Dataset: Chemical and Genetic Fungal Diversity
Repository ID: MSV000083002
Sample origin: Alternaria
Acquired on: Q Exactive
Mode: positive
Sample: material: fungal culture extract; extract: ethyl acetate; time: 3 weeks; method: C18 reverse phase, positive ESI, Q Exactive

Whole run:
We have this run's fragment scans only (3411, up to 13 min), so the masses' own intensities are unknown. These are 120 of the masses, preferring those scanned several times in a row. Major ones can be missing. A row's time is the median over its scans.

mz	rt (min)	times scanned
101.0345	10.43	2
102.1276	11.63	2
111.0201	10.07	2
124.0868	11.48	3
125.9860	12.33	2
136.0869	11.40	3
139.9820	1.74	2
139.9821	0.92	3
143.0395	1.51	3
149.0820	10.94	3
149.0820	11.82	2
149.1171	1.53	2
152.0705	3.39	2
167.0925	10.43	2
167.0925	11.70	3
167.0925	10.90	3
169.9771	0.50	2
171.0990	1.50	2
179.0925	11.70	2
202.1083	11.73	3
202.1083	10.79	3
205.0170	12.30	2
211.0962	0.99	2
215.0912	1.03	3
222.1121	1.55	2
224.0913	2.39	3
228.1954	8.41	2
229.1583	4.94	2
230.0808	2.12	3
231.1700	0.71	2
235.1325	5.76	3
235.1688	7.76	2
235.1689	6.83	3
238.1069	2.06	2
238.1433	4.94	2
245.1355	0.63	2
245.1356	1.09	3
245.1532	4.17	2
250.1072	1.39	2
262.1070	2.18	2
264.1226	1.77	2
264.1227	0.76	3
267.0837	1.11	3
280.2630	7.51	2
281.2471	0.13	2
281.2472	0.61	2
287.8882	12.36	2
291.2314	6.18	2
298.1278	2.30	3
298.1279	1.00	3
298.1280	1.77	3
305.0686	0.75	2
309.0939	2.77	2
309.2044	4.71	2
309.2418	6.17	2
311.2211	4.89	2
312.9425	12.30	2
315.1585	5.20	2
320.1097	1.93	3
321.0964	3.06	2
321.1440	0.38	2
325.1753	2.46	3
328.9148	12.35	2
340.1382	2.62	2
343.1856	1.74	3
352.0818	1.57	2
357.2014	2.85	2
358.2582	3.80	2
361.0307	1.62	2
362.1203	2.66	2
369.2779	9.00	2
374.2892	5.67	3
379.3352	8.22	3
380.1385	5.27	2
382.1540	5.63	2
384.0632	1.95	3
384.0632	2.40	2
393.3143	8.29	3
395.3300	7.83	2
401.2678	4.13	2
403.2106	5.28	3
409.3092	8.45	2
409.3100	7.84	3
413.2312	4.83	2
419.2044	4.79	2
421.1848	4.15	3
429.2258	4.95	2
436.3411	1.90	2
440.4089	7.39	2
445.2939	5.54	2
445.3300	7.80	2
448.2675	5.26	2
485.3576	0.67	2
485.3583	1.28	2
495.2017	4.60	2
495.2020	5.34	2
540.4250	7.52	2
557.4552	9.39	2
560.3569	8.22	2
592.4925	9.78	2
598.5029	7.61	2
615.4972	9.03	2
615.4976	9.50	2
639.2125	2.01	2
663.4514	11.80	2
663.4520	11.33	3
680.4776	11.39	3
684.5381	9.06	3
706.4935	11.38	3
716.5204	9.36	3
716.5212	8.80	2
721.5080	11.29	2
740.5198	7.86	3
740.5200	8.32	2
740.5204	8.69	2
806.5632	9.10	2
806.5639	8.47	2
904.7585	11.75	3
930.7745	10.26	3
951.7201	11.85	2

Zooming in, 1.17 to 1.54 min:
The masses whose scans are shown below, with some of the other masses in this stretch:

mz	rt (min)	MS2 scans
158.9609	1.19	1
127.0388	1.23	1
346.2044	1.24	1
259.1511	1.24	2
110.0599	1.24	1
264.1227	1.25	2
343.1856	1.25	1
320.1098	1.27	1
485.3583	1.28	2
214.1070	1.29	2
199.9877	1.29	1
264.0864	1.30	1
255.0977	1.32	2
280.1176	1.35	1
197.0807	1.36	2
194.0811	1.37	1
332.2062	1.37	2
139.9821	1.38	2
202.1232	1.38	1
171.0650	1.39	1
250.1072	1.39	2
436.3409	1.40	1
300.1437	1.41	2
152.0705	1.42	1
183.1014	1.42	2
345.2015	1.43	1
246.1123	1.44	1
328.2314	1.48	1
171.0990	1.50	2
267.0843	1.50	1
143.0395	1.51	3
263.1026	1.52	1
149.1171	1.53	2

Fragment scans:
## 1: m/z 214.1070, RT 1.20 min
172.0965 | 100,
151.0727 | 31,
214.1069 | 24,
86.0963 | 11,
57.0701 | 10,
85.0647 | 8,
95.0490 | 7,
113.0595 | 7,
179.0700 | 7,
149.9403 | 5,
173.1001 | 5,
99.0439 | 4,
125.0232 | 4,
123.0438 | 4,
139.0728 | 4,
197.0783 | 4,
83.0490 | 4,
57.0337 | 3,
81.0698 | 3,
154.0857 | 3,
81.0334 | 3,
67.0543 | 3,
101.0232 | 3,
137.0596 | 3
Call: The ion is C10H16NO4+.

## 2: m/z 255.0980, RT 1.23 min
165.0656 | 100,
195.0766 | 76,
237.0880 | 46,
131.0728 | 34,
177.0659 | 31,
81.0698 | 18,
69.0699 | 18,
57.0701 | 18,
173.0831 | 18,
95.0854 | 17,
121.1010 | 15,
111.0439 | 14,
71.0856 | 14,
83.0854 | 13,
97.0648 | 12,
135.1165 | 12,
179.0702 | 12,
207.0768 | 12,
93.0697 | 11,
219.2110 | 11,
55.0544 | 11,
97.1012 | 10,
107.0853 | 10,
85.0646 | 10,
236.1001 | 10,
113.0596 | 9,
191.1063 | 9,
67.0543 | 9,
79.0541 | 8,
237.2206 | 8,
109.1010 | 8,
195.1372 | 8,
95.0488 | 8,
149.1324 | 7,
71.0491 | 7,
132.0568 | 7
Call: The ion is C11H15N2O5+.

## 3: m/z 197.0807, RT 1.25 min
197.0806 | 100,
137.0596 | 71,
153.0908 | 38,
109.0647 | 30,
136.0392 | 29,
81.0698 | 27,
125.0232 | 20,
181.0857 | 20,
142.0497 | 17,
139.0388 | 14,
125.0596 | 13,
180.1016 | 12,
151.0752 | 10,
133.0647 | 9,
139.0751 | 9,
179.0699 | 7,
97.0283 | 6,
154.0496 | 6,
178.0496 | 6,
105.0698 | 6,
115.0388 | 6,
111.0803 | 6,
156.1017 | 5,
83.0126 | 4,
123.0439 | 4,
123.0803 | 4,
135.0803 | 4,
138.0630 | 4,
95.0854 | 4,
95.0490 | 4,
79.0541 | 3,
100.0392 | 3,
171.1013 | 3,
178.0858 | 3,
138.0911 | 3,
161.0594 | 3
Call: The ion is C10H13O4+.

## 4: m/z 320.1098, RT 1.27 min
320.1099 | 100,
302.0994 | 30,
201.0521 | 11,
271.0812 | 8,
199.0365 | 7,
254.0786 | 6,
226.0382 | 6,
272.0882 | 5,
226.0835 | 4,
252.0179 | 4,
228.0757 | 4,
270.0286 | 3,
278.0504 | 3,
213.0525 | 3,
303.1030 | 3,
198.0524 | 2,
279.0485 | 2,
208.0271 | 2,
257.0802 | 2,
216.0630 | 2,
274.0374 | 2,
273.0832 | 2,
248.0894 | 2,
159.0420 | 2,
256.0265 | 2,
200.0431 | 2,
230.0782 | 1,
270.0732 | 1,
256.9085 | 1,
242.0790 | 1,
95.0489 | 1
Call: C14H19NNaO6+; most likely C14H19NO6 as [M+Na]+. No structure assigned.
Possible structures for C14H19NO6 [M+Na]+ (probability):
CC=CC1C=CC(=O)C(O)C12C(=O)N(OC)C(C)(O)C2O (0.18)
other (0.82)

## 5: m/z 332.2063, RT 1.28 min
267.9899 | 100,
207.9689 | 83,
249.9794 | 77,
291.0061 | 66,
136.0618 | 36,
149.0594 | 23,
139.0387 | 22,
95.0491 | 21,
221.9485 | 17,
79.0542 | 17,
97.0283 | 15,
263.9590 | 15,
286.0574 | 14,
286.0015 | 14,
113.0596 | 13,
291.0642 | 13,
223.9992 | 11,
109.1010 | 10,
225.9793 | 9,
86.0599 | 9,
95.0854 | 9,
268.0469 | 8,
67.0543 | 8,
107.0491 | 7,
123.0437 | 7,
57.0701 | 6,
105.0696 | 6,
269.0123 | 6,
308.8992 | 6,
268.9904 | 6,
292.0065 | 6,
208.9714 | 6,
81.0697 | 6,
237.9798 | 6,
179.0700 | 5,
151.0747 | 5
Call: Ion formula probably C16H30NO6+. This scan alone may not settle the call. Some main peaks are unassigned, so the spectrum may be mixed.

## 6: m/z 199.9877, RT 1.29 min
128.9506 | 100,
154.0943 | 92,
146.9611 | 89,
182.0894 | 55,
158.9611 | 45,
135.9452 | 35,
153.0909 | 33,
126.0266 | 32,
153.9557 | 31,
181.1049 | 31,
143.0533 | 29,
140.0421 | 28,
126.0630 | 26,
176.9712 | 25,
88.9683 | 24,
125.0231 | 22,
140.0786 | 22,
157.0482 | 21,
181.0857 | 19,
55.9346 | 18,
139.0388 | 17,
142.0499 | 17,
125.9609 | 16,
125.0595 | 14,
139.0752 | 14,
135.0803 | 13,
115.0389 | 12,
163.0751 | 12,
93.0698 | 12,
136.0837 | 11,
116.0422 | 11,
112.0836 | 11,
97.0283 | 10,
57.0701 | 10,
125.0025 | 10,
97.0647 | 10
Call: Likely iron adduct ion: FeC5H8N2O3+. This scan alone may not settle the call.

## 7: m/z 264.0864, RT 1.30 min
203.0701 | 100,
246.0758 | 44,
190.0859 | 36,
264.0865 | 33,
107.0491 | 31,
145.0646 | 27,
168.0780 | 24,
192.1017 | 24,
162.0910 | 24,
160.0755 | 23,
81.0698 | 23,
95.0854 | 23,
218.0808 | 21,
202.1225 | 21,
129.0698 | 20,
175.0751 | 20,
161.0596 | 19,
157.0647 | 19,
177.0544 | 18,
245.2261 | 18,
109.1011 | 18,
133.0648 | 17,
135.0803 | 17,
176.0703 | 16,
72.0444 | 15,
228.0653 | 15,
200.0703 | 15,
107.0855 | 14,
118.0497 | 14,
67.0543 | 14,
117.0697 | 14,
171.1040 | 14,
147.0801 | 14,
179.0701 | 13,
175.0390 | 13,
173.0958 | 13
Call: The ion is C13H14NO5+.

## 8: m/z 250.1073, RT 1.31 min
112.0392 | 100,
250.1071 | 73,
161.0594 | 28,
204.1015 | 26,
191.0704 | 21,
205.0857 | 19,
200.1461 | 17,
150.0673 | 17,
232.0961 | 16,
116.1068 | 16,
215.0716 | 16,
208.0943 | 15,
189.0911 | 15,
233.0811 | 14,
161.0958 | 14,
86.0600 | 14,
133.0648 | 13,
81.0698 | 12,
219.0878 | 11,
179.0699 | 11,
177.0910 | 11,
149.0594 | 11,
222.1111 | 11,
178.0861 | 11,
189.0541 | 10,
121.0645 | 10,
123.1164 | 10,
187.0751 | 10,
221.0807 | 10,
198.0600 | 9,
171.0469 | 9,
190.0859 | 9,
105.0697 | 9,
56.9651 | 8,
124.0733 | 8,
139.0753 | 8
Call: The ion is C13H16NO4+.

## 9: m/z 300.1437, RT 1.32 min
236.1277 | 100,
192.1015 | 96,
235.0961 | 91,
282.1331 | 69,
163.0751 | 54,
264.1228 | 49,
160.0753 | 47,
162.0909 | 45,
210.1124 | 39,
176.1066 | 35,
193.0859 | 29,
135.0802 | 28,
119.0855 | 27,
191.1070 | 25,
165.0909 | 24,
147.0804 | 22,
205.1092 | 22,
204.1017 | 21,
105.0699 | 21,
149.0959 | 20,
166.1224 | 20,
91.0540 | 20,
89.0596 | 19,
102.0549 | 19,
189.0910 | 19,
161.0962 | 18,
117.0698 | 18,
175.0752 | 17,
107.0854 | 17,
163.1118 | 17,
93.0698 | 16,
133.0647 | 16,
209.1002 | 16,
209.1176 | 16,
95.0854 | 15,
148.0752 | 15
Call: C14H22NO6+; most likely C14H21NO6 as [M+H]+. No structure assigned.

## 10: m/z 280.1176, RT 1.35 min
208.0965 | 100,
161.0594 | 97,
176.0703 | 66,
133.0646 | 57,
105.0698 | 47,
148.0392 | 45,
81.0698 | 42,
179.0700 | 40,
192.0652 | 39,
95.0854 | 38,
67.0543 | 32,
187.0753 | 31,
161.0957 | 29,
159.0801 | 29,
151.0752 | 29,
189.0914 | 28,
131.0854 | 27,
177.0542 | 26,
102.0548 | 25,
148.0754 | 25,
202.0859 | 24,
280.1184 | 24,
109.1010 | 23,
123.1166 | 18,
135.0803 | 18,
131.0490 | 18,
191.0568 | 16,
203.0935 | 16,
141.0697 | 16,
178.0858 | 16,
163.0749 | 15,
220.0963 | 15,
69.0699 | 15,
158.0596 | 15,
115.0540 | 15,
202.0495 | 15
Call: The ion is C14H18NO5+.
Possible structures (probability):
C=C1C(O)C2(C(=O)N1OC)C(=CCC)C=CC(=O)C2O as [M+H]+ (0.32)
CCC=C1C=CC(=O)C(O)C12C(=O)N(OC)C1(C)OC21 as [M+H]+ (0.08)
CC=CC1C=CC(=O)C(O)C12C(=O)N(OC)C(C)(O)C2O as [M+H-H2O]+ (0.04)
other (0.56)

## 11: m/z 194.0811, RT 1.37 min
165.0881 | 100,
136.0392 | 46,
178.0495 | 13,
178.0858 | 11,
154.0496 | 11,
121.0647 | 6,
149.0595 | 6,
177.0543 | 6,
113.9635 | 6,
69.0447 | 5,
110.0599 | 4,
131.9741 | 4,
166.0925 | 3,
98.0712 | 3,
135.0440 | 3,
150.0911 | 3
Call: Ion formula probably C10H12NO3+. This scan alone may not settle the call. Some main peaks are unassigned, so the spectrum may be mixed.

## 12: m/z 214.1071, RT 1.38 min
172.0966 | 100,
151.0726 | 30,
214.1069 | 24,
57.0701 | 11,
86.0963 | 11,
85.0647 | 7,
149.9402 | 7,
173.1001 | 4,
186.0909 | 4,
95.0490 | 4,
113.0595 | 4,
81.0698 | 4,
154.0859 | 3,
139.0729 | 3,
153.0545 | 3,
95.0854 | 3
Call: The ion is C10H16NO4+.

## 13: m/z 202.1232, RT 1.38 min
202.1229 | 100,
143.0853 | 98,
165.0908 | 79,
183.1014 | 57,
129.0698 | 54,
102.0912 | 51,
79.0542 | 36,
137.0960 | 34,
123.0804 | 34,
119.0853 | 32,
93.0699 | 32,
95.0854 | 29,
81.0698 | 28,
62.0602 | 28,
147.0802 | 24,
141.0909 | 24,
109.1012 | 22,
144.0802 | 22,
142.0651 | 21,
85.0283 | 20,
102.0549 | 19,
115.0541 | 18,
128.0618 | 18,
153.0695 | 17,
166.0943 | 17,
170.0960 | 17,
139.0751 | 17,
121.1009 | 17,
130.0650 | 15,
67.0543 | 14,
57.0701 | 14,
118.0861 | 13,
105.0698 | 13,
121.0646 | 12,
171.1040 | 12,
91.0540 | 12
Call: Losses from the precursor: CH4O to 170.0960. Ion formula probably C13H16NO+.

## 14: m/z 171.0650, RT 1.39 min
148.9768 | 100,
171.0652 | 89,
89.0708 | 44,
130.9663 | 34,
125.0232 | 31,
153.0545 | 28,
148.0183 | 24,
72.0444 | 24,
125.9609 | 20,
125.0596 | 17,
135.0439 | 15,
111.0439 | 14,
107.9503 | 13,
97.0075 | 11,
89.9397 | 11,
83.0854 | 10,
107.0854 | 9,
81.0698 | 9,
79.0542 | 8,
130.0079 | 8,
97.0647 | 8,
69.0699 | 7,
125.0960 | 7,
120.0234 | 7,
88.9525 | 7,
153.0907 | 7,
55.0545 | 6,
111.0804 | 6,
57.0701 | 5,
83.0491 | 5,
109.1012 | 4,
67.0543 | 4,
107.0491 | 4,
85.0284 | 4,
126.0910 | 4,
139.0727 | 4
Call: Losses from the precursor: H2O to 153.0545, 2 H2O to 135.0439, CH2O2 to 125.0596, C2H6O to 125.0232. Ion formula probably C8H11O4+.

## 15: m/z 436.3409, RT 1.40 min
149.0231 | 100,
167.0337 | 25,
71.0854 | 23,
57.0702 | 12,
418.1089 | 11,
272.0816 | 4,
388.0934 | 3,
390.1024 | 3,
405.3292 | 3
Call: C26H46NO4+; most likely C26H42O4 as [M+NH4]+. No structure assigned.
Possible structures for C26H42O4 [M+NH4]+ (probability):
Dinonyl phthalate, CCCCCCCCCOC(=O)c1ccccc1C(=O)OCCCCCCCCC (0.11)
Octyl decyl phthalate, CCCCCCCCCCOC(=O)c1ccccc1C(=O)OCCCCCCCC (0.05)
1-O-heptyl 2-O-undecyl benzene-1,2-dicarboxylate, CCCCCCCCCCCOC(=O)c1ccccc1C(=O)OCCCCCCC (0.04)
bis(2-ethylheptyl) benzene-1,2-dicarboxylate, CCCCCC(CC)COC(=O)c1ccccc1C(=O)OCC(CC)CCCCC (0.03)
other (0.77)

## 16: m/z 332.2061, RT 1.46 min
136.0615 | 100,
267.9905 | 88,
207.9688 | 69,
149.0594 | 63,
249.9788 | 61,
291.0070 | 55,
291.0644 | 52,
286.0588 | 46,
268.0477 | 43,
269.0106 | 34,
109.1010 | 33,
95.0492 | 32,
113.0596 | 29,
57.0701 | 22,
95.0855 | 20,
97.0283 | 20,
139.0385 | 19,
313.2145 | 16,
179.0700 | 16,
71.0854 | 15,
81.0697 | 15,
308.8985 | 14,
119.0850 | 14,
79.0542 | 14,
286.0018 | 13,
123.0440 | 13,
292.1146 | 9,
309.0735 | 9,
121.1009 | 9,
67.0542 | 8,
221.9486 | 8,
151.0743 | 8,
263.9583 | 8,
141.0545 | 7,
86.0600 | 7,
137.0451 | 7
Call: Ion formula probably C16H30NO6+. This scan alone may not settle the call.

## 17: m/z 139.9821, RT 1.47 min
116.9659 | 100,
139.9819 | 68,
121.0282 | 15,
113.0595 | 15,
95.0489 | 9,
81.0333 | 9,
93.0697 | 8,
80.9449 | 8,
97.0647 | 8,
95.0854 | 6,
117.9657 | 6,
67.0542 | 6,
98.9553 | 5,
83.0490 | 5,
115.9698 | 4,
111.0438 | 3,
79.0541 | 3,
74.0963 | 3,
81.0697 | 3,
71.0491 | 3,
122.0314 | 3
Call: Formula: undetermined. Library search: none.

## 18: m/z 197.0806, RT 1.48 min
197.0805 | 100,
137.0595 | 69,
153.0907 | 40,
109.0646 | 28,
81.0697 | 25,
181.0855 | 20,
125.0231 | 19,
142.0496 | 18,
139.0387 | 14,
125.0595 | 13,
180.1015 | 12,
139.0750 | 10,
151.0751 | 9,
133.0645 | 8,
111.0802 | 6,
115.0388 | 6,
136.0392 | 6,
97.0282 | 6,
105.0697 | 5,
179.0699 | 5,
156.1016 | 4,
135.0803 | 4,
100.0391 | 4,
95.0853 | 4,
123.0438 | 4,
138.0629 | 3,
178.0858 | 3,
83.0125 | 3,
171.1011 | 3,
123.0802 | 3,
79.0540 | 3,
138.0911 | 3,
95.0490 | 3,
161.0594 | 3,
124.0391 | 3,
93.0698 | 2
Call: C10H13O4+; most likely C10H12O4 as [M+H]+. No structure assigned.

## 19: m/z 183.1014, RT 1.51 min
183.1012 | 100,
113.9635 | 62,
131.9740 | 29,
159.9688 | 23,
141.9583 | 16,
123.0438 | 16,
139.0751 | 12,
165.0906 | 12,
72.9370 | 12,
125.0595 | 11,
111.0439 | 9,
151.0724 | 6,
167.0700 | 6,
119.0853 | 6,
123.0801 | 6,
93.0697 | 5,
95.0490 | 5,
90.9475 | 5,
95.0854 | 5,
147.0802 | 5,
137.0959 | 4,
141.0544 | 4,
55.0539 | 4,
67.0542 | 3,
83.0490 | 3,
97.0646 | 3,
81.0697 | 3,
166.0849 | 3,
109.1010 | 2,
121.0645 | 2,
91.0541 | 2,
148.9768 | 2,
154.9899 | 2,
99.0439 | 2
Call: Losses from the precursor: H2O to 165.0906. C10H15O3+; most likely C10H14O3 as [M+H]+. No structure assigned.

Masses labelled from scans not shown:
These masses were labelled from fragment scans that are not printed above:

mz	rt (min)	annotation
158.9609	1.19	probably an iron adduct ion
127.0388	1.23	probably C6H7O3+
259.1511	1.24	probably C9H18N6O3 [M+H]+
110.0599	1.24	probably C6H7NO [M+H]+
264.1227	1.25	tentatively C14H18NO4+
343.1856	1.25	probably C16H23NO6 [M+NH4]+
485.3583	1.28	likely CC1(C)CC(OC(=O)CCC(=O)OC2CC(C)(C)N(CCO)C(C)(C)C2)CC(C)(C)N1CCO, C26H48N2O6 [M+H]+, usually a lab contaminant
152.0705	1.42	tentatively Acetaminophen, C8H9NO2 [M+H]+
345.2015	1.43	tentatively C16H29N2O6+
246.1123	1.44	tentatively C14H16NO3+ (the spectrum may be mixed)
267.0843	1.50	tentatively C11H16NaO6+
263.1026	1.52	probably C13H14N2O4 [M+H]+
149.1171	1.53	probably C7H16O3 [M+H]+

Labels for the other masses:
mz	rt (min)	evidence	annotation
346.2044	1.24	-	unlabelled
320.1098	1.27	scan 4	probably C14H19NO6 [M+Na]+
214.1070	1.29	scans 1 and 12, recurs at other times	C10H16NO4+ (perhaps background, or a peak's tail)
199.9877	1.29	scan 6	probably an iron adduct ion
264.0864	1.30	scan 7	C13H14NO5+
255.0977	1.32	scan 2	C11H15N2O5+
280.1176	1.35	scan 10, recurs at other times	C14H18NO5+ (perhaps background, or a peak's tail)
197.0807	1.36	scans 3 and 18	probably C10H12O4 [M+H]+
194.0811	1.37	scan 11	tentatively C10H12NO3+ (the spectrum may be mixed)
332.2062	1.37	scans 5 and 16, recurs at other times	tentatively C16H30NO6+ (the spectrum may be mixed) (perhaps background, or a peak's tail)
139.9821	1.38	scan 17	unlabelled
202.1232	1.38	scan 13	tentatively C13H16NO+
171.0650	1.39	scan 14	tentatively C8H11O4+
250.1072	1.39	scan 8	C13H16NO4+
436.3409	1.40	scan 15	probably C26H42O4 [M+NH4]+
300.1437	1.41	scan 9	probably C14H21NO6 [M+H]+
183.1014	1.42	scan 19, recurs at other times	probably C10H14O3 [M+H]+ (perhaps background, or a peak's tail)
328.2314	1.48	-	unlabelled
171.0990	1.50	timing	probably [M+Na]+ of the molecule that gives 149.1171 (C7H16O3)
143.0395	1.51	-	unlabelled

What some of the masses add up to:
- At 1.53 min, 2 masses probably come from one molecule, C7H16O3: 149.1171 [M+H]+ and 171.0990 [M+Na]+.